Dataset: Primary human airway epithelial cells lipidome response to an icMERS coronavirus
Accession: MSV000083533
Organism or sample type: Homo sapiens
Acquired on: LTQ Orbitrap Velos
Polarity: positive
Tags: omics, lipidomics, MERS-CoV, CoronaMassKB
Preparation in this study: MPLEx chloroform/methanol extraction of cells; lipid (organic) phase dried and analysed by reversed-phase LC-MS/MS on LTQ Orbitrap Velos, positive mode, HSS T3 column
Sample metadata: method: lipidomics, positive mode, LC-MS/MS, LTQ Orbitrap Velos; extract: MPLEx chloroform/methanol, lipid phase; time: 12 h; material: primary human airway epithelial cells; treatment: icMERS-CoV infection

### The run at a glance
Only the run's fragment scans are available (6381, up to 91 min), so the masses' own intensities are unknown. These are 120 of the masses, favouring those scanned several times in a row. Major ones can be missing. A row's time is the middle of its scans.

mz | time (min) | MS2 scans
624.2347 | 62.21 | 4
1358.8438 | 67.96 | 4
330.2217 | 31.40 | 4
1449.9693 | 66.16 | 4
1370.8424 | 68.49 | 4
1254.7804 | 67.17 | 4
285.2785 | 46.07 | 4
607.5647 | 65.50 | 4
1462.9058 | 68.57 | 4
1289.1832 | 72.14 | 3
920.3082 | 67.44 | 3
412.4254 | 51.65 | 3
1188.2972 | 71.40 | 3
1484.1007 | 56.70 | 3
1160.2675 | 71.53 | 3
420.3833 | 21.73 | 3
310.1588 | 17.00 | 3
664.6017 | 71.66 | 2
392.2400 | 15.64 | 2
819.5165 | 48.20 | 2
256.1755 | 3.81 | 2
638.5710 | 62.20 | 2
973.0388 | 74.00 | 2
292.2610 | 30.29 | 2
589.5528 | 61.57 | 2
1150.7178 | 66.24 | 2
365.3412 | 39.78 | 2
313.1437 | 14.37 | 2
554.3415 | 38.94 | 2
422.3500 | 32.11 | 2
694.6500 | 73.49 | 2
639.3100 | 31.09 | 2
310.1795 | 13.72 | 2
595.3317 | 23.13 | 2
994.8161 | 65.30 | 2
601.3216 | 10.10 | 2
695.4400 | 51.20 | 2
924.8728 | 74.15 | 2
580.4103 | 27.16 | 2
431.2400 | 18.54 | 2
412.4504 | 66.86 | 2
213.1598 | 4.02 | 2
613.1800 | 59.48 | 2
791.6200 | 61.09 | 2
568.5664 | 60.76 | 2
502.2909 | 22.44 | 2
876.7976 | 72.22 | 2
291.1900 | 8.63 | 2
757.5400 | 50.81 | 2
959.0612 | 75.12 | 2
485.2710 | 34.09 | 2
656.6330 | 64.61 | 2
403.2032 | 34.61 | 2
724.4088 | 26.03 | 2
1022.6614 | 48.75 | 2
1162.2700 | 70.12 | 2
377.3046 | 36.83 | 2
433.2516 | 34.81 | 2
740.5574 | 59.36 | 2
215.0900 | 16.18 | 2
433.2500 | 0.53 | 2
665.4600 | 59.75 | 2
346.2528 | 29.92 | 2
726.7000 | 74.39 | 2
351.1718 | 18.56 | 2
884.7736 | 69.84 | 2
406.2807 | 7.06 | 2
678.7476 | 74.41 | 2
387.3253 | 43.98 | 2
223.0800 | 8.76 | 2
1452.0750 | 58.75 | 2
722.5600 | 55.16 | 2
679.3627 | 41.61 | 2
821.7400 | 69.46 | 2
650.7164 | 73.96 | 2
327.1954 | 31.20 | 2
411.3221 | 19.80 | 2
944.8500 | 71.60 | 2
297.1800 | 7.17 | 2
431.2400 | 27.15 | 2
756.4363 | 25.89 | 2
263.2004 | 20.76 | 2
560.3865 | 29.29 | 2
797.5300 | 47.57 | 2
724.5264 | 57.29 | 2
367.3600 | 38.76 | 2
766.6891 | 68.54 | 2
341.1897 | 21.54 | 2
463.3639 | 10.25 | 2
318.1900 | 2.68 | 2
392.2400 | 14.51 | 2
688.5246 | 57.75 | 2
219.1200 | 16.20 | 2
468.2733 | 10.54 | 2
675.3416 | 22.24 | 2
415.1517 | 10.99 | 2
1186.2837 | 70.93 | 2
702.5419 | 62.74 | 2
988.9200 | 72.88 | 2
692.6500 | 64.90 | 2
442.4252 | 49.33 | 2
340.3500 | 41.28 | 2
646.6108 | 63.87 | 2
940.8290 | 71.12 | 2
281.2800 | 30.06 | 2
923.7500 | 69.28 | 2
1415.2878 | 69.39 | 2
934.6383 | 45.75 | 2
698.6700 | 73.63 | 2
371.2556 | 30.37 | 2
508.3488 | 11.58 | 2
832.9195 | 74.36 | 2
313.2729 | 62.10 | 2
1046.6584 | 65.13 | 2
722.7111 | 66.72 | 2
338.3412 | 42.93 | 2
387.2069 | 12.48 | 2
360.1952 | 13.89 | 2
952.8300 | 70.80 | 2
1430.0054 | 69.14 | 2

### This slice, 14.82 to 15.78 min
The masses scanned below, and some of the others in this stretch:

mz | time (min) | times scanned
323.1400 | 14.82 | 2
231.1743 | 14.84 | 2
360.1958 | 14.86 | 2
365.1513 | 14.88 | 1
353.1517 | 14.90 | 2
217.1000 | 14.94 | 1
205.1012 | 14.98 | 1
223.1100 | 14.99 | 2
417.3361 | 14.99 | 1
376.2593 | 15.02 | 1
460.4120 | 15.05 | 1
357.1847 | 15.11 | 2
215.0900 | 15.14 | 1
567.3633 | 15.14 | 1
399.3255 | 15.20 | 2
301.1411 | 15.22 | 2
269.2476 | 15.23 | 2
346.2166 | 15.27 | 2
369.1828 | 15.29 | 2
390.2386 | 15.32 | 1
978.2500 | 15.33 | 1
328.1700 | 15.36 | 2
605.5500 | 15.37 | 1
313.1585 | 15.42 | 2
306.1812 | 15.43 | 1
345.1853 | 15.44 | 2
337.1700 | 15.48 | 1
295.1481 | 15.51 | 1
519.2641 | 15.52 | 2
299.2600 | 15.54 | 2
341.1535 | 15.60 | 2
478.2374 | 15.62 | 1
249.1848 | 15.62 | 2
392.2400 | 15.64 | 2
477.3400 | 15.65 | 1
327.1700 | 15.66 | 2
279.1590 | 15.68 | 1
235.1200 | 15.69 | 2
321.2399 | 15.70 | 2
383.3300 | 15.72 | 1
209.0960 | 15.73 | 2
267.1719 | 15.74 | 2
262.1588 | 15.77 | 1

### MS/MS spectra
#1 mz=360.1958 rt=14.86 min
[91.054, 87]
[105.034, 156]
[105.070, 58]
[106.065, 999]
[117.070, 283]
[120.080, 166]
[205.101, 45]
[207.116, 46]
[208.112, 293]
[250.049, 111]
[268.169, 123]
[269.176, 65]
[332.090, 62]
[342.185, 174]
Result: Likely formula C24H25NO2 ([M+H]+, ion C24H26NO2+). (p = 0.74).
Peak assignments: 342.185 C24H24NO+ (loss of H2O) | 268.169 C18H22NO+ (loss of C6H4O) | 208.112 C15H14N+ | 207.116 C16H15+ | 205.101 C16H13+ | 120.080 C8H10N+ | 117.070 C9H9+ | 106.065 C7H8N+ | 105.070 C8H9+ | 105.034 C7H5O+ | 91.054 C7H7+

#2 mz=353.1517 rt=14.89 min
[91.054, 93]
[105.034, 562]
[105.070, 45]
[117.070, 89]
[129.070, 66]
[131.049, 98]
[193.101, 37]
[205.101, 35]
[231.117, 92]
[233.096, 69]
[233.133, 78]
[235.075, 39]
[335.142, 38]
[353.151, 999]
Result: Candidate ion formulas, none certain: C17H25N2O4S+, score 0.57; C25H21O2+, score 0.36. Top candidate: [M+H]+ of C17H24N2O4S. If C17H25N2O4S+: fragments: 335.142 C17H23N2O3S+, 235.075 C8H15N2O4S+, 233.133 C10H21N2O2S+, 233.096 C9H17N2O3S+, 231.117 C10H19N2O2S+, 131.049 C9H7O+, 129.070 C10H9+, 117.070 C9H9+, 105.070 C8H9+, 105.034 C7H5O+, 91.054 C7H7+.

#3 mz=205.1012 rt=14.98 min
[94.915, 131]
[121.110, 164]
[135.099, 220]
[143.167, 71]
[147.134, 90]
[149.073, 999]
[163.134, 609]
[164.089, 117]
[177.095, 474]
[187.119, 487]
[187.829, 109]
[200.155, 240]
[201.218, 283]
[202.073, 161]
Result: Best ion formula, uncertain: C16H13+. This ion alone may not settle the call. Much of the strong signal is not assigned to this ion.

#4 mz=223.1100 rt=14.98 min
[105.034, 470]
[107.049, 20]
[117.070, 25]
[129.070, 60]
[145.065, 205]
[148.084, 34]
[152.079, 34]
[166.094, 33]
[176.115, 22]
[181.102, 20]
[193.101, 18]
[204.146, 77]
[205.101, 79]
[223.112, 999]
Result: Likely formula C16H14O ([M+H]+, ion C16H15O+). (p = 0.83).
Peak assignments: 223.112 C16H15O+ (precursor) | 205.101 C16H13+ (loss of H2O) | 181.102 C14H13+ (loss of C2H2O) | 145.065 C10H9O+ (loss of C6H6) | 129.070 C10H9+ (loss of C6H6O) | 117.070 C9H9+ | 107.049 C7H7O+ | 105.034 C7H5O+
Chance of each structure for C16H14O [M+H]+: Dypnone, CC(=CC(=O)c1ccccc1)c1ccccc1, p=0.07 | 3-(4-methylphenyl)-1-phenylprop-2-en-1-one, Cc1ccc(C=CC(=O)c2ccccc2)cc1, p=0.07 | 3-cyclohepta-1,3,6-trien-1-yl-1-phenylprop-2-en-1-one, O=C(C=CC1=CC=CCC=C1)c1ccccc1, p=0.07 | 3-cyclohepta-1,4,6-trien-1-yl-1-phenylprop-2-en-1-one, O=C(C=CC1=CCC=CC=C1)c1ccccc1, p=0.03 | not listed, p=0.76

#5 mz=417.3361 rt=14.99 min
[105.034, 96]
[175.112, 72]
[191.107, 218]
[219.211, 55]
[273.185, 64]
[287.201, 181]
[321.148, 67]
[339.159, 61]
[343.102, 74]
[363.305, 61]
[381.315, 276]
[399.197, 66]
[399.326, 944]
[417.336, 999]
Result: Composition C27H45O3+; not identified further. (p = 1.00). Likely class: Steroids and steroid derivatives.
Peak assignments: 417.336 C27H45O3+ (precursor) | 399.326 C27H43O2+ (loss of H2O) | 381.315 C27H41O+ (loss of 2 H2O) | 363.305 C27H39+ (loss of 3 H2O) | 287.201 C19H27O2+ | 273.185 C18H25O2+ | 219.211 C16H27+ | 191.107 C12H15O2+ | 175.112 C12H15O+ | 105.034 C7H5O+

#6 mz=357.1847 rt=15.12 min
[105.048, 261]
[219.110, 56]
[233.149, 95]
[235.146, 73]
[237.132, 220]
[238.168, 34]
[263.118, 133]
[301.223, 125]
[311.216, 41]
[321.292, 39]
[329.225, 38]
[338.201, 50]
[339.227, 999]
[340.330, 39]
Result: Best ion formula, uncertain: C25H25O2+. A better scan would help confirm this. Much of the strong signal is not assigned to this ion.

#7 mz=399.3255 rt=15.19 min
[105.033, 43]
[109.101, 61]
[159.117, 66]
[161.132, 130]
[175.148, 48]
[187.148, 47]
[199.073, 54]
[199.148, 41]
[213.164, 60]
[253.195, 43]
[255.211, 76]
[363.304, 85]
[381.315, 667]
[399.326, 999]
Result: Composition C27H43O2+; not identified further. (p = 0.99). Likely class: Steroids and steroid derivatives.
Peak assignments: 399.326 C27H43O2+ (precursor) | 381.315 C27H41O+ (loss of H2O) | 363.304 C27H39+ (loss of 2 H2O) | 255.211 C19H27+ | 253.195 C19H25+ | 213.164 C16H21+ | 199.148 C15H19+ | 187.148 C14H19+ | 175.148 C13H19+ | 161.132 C12H17+ | 159.117 C12H15+ | 109.101 C8H13+ | 105.033 C7H5O+
Chance of each structure: CC(C=O)=CCCC(C)C1CCC2C3CC=C4CC(O)CCC4(C)C3CCC12C as [M+H]+, p=0.05 | 24-keto-25dehydrocholesterol, C=C(C)C(=O)CCC(C)C1CCC2C3CC=C4CC(O)CCC4(C)C3CCC12C as [M+H]+, p=0.03 | Secalciferol, C=C1CCC(O)CC1=CC=C1CCCC2(C)C1CCC2C(C)CCC(O)C(C)(C)O as [M+H-H2O]+, p=0.03 | CC(C)=CCCC(C)=C1CCC2C3CC(O)C4CC(O)CCC4(C)C3=CCC12C as [M+H]+, p=0.03 | not listed, p=0.86

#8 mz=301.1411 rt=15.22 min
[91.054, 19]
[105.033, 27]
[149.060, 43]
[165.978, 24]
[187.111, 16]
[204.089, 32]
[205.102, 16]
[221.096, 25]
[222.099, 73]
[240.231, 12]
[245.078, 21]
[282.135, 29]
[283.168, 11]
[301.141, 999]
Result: Reads as calcium adduct ion (CaC10H26N2O4Na+). (p = 0.54)

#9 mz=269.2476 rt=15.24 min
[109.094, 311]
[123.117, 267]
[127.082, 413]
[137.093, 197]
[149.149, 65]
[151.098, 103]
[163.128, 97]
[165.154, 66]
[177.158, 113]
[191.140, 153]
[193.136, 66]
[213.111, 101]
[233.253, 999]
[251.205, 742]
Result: Composition C17H33O2+; not identified further. A better scan would help confirm this. Much of the strong signal is not assigned to this ion.

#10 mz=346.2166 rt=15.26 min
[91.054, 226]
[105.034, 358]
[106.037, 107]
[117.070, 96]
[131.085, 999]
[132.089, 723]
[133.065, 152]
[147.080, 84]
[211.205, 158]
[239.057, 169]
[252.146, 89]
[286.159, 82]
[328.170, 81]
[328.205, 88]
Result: Fragments with one fitting formula: 131.085 C10H11+, 117.070 C9H9+, 91.054 C7H7+.

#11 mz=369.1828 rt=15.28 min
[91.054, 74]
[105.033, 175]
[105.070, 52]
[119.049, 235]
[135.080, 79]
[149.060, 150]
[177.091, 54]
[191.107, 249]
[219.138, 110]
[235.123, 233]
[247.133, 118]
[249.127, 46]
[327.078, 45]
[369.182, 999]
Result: Likely formula C21H24N2O4 ([M+H]+, ion C21H25N2O4+). (p = 0.72).
Peak assignments: 369.182 C21H25N2O4+ (precursor) | 249.127 C18H17O+ | 247.133 C15H19O3+ | 235.123 C16H15N2+ | 219.138 C14H19O2+ | 191.107 C12H15O2+ | 177.091 C11H13O2+ | 149.060 C9H9O2+ | 135.080 C9H11O+ | 119.049 C8H7O+ | 105.070 C8H9+ | 105.033 C7H5O+ | 91.054 C7H7+

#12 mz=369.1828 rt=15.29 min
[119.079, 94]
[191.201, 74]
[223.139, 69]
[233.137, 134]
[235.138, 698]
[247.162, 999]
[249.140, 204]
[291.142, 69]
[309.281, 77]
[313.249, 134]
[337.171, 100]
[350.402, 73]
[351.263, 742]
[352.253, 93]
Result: Best ion formula, uncertain: C21H25N2O4+. A better scan would help confirm this. Much of the strong signal is not assigned to this ion.

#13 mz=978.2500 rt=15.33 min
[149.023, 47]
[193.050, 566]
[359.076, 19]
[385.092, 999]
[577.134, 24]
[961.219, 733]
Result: [M+NH4]+ of C50H40O20, probably O=C1OCCOC(=O)c2ccc(cc2)C(=O)OCCOC(=O)c2ccc(cc2)C(=O)OCCOC(=O)c2ccc(cc2)C(=O)OCCOC(=O)c2ccc(cc2)C(=O)OCCOC(=O)c2ccc1cc2. (p = 0.79).
Peak assignments: 961.219 C50H41O20+ (loss of NH3) | 385.092 C20H17O8+ | 193.050 C10H9O4+ | 149.023 C8H5O3+
Chance of each structure for C50H40O20 [M+NH4]+: O=C1OCCOC(=O)c2ccc(cc2)C(=O)OCCOC(=O)c2ccc(cc2)C(=O)OCCOC(=O)c2ccc(cc2)C(=O)OCCOC(=O)c2ccc(cc2)C(=O)OCCOC(=O)c2ccc1cc2, p=0.79 | not listed, p=0.21

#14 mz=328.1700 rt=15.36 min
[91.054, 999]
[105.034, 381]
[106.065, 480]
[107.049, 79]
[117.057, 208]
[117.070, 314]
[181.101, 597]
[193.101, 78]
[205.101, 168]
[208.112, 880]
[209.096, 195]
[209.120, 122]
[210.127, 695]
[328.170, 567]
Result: Best ion formula, uncertain: C23H22NO+. (p = 0.51).
Peak assignments: 328.170 C23H22NO+ (precursor) | 210.127 C15H16N+ | 209.120 C15H15N+• | 209.096 C15H13O+ | 208.112 C15H14N+ | 205.101 C16H13+ | 193.101 C15H13+ | 181.101 C14H13+ | 117.070 C9H9+ | 117.057 C8H7N+• | 107.049 C7H7O+ | 106.065 C7H8N+ | 105.034 C7H5O+ | 91.054 C7H7+

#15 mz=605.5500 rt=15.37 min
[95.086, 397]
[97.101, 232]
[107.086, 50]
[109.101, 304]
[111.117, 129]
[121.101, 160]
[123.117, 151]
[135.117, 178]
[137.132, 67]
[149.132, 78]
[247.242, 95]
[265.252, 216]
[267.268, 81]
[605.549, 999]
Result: Likely formula C39H74O5 ([M+H-H2O]+, ion C39H73O4+). (p = 0.95). Likely class: Glycerolipids.
Peak assignments: 605.549 C39H73O4+ (precursor) | 267.268 C18H35O+ | 265.252 C18H33O+ | 247.242 C18H31+ | 149.132 C11H17+ | 137.132 C10H17+ | 135.117 C10H15+ | 123.117 C9H15+ | 121.101 C9H13+ | 111.117 C8H15+ | 109.101 C8H13+ | 107.086 C8H11+ | 97.101 C7H13+ | 95.086 C7H11+

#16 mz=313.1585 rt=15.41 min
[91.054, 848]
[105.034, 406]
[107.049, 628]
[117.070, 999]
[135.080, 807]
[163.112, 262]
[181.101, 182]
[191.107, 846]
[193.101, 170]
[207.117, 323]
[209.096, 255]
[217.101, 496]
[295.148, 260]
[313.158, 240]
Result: Likely formula C23H20O ([M+H]+, ion C23H21O+). A better scan would help confirm this. (p = 0.72).
Peak assignments: 313.158 C23H21O+ (precursor) | 295.148 C23H19+ (loss of H2O) | 217.101 C17H13+ (loss of C6H8O) | 209.096 C15H13O+ | 207.117 C16H15+ | 193.101 C15H13+ | 181.101 C14H13+ | 163.112 C11H15O+ | 135.080 C9H11O+ | 117.070 C9H9+ | 107.049 C7H7O+ | 105.034 C7H5O+ | 91.054 C7H7+

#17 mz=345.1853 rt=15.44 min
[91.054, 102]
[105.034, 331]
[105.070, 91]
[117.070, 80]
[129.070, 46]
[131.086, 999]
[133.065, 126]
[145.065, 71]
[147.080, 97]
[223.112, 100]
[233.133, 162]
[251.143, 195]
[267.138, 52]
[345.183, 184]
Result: Best ion formula, uncertain: C24H25O2+. (p = 0.84).
Peak assignments: 345.183 C24H25O2+ (precursor) | 267.138 C18H19O2+ (loss of C6H6) | 251.143 C18H19O+ (loss of C6H6O) | 233.133 C18H17+ | 223.112 C16H15O+ | 147.080 C10H11O+ | 145.065 C10H9O+ | 133.065 C9H9O+ | 131.086 C10H11+ | 129.070 C10H9+ | 117.070 C9H9+ | 105.070 C8H9+ | 105.034 C7H5O+ | 91.054 C7H7+

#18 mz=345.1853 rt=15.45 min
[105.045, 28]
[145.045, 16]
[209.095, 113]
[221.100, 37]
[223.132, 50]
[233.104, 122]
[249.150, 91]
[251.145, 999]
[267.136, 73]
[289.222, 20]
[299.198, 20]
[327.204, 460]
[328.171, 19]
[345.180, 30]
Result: Best ion formula, uncertain: C24H25O2+. A better scan would help confirm this.

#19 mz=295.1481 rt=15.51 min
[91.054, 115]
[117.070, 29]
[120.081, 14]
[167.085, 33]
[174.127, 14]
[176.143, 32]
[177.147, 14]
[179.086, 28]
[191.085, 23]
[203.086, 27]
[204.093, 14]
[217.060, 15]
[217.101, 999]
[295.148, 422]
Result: Best ion formula, uncertain: C23H19+. (p = 0.77).
Peak assignments: 295.148 C23H19+ (precursor) | 217.101 C17H13+ (loss of C6H6) | 91.054 C7H7+

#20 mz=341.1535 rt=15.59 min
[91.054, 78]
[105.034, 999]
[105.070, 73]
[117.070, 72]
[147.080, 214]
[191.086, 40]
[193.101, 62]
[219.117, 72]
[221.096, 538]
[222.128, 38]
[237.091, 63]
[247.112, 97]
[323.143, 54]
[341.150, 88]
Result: Best ion formula, uncertain: C24H21O2+. (p = 0.86).
Peak assignments: 341.150 C24H21O2+ (precursor) | 323.143 C24H19O+ (loss of H2O) | 247.112 C18H15O+ (loss of C6H6O) | 237.091 C16H13O2+ | 221.096 C16H13O+ | 219.117 C17H15+ | 193.101 C15H13+ | 191.086 C15H11+ | 147.080 C10H11O+ | 117.070 C9H9+ | 105.070 C8H9+ | 105.034 C7H5O+ | 91.054 C7H7+

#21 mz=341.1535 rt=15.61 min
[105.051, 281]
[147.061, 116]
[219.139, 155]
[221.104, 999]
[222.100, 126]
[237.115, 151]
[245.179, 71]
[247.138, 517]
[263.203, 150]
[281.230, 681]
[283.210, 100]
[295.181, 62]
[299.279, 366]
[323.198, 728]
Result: Best ion formula, uncertain: C24H21O2+. A better scan would help confirm this. Much of the strong signal is not assigned to this ion.

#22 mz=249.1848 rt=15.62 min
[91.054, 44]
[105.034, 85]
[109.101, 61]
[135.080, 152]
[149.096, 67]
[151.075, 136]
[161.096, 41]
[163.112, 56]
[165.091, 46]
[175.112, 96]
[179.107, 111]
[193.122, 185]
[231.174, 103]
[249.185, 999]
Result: Likely formula C16H24O2 ([M+H]+, ion C16H25O2+). (p = 0.95).
Peak assignments: 249.185 C16H25O2+ (precursor) | 231.174 C16H23O+ (loss of H2O) | 193.122 C12H17O2+ (loss of C4H8) | 179.107 C11H15O2+ (loss of C5H10) | 175.112 C12H15O+ (loss of C4H10O) | 165.091 C10H13O2+ (loss of C6H12) | 163.112 C11H15O+ (loss of C5H10O) | 161.096 C11H13O+ (loss of C5H12O) | 151.075 C9H11O2+ (loss of C7H14) | 149.096 C10H13O+ | 135.080 C9H11O+ | 109.101 C8H13+ | 105.034 C7H5O+ | 91.054 C7H7+

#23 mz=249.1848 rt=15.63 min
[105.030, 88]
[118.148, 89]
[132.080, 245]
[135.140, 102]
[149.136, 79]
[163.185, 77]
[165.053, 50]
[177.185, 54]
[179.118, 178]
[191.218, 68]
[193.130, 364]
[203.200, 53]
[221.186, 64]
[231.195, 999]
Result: Composition C16H25O2+; not identified further. A better scan would help confirm this. Much of the strong signal is not assigned to this ion.

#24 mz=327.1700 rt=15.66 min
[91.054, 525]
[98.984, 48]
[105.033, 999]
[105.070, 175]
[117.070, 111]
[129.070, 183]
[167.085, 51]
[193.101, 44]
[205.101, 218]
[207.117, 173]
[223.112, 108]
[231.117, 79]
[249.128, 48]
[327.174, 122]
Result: Best ion formula, uncertain: C19H23N2O3+. (p = 0.88).
Peak assignments: 327.174 C19H23N2O3+ (precursor) | 249.128 C18H17O+ (loss of CH6N2O2) | 231.117 C18H15+ | 223.112 C16H15O+ | 207.117 C16H15+ | 205.101 C16H13+ | 193.101 C15H13+ | 167.085 C13H11+ | 129.070 C10H9+ | 117.070 C9H9+ | 105.070 C8H9+ | 105.033 C7H5O+ | 91.054 C7H7+

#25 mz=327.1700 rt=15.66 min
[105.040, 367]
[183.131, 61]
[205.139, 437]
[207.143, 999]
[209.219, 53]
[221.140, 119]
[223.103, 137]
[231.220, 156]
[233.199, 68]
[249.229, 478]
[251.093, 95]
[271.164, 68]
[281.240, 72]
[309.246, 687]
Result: Best ion formula, uncertain: C19H23N2O3+. A better scan would help confirm this. Much of the strong signal is not assigned to this ion.

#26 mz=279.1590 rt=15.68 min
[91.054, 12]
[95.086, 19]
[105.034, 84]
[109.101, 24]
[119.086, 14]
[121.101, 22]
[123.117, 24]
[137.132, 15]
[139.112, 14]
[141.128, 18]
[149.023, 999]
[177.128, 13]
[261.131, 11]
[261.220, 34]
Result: Likely formula C16H22O4 ([M+H]+, ion C16H23O4+). (p = 0.98). Likely class: Benzene and substituted derivatives.
Peak assignments: 149.023 C8H5O3+ | 105.034 C7H5O+

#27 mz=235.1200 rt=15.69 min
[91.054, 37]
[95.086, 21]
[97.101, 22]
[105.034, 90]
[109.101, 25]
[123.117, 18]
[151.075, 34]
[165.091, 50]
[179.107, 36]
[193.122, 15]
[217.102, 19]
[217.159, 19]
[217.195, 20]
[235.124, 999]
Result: Fragments with one fitting formula: 123.117 C9H15+, 109.101 C8H13+, 97.101 C7H13+, 95.086 C7H11+, 91.054 C7H7+.

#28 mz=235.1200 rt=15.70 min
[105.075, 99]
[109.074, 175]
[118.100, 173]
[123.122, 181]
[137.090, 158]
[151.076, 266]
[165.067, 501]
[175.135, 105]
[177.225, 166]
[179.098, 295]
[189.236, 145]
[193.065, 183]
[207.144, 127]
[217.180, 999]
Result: No annotation.

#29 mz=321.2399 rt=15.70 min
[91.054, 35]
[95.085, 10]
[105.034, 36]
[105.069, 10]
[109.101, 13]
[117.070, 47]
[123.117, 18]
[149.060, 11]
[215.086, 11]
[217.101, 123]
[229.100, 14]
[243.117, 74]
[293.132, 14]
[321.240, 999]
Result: Best ion formula, uncertain: C18H34NaO3+. The call may need more than this one scan.

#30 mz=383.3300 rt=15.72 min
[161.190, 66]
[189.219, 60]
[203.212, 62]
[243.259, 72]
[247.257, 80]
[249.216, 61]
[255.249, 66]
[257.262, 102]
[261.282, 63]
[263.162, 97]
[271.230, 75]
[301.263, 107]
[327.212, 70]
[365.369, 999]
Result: Best ion formula, uncertain: C27H43O+. A better scan would help confirm this. Much of the strong signal is not assigned to this ion.

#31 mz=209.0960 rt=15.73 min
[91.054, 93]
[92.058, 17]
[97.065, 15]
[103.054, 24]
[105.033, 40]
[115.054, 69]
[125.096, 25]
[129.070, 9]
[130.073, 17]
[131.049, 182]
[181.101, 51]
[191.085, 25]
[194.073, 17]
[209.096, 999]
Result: Composition C15H13O+; not identified further. (p = 1.00).
Peak assignments: 209.096 C15H13O+ (precursor) | 191.085 C15H11+ (loss of H2O) | 181.101 C14H13+ (loss of CO) | 131.049 C9H7O+ (loss of C6H6) | 129.070 C10H9+ (loss of C5H4O) | 115.054 C9H7+ (loss of C6H6O) | 105.033 C7H5O+ | 103.054 C8H7+ | 91.054 C7H7+

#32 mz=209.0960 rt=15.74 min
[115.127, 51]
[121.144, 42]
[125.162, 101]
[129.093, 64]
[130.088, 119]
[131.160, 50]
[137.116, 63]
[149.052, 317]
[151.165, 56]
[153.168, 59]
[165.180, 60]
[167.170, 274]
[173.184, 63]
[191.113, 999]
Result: Composition C15H13O+; not identified further. A better scan would help confirm this. Much of the strong signal is not assigned to this ion.

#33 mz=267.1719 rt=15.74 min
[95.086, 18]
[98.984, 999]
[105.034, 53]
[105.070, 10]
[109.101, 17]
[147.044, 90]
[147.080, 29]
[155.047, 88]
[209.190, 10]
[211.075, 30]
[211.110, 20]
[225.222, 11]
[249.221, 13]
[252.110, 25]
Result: [M+H]+ of C12H27O4P, probably Tributyl phosphate, CCCCOP(=O)(OCCCC)OCCCC. (p = 0.89). Likely class: Organic phosphoric acids and derivatives.
Peak assignments: 155.047 C4H12O4P+ | 98.984 H4O4P+
Chance of each structure for C12H27O4P [M+H]+: Tributyl phosphate, CCCCOP(=O)(OCCCC)OCCCC, p=0.89 | not listed, p=0.11

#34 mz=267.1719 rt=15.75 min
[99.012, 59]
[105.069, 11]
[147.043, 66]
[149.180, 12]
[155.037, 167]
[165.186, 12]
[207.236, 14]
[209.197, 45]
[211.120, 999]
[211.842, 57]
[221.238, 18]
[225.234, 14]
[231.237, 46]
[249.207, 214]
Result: Composition C12H28O4P+; not identified further. A better scan would help confirm this. Much of the strong signal is not assigned to this ion.

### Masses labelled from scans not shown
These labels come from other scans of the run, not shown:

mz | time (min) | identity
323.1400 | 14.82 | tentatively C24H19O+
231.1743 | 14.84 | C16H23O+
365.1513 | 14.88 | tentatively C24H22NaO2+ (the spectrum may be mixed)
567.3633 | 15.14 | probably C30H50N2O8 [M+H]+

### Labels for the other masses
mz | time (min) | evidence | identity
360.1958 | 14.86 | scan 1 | probably C24H25NO2 [M+H]+
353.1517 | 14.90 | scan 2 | no label
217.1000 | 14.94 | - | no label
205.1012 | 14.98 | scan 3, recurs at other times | tentatively C16H13+ (the spectrum may be mixed) (perhaps background, or a peak's tail)
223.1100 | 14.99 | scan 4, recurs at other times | probably C16H14O [M+H]+ (perhaps background, or a peak's tail)
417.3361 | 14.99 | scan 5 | C27H45O3+
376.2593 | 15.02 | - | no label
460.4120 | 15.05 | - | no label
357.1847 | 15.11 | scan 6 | tentatively C25H25O2+ (the spectrum may be mixed)
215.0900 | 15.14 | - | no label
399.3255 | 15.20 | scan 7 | C27H43O2+
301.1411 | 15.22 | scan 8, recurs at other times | probably a calcium adduct ion (perhaps background, or a peak's tail)
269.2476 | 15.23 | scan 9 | probably C17H33O2+ (the spectrum may be mixed)
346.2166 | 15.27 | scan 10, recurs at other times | no label (perhaps background, or a peak's tail)
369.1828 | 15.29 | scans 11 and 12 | probably C21H24N2O4 [M+H]+
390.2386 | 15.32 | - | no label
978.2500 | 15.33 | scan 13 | likely O=C1OCCOC(=O)c2ccc(cc2)C(=O)OCCOC(=O)c2ccc(cc2)C(=O)OCCOC(=O)c2ccc(cc2)C(=O)OCCOC(=O)c2ccc(cc2)C(=O)OCCOC(=O)c2ccc1cc2, C50H40O20 [M+NH4]+, usually a lab contaminant
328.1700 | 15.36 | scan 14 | tentatively C23H22NO+
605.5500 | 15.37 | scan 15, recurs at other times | probably C39H74O5 [M+H-H2O]+ (perhaps background, or a peak's tail)
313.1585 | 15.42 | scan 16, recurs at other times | probably C23H20O [M+H]+ (perhaps background, or a peak's tail)
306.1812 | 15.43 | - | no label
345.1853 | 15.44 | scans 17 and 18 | tentatively C24H25O2+
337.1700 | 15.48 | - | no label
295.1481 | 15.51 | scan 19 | tentatively C23H19+
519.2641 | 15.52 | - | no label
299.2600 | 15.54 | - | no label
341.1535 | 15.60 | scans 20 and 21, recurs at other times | tentatively C24H21O2+ (perhaps background, or a peak's tail)
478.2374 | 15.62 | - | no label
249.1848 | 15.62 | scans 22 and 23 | probably C16H24O2 [M+H]+
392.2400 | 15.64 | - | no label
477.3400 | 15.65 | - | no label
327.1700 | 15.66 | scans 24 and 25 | tentatively C19H23N2O3+
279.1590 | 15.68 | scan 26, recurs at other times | probably C16H22O4 [M+H]+ (perhaps background, or a peak's tail)
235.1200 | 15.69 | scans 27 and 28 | no label
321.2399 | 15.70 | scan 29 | tentatively C18H34NaO3+
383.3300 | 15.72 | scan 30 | tentatively C27H43O+ (the spectrum may be mixed)
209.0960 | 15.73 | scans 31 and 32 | C15H13O+
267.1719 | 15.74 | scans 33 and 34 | likely Tributyl phosphate, C12H27O4P [M+H]+, usually a lab contaminant
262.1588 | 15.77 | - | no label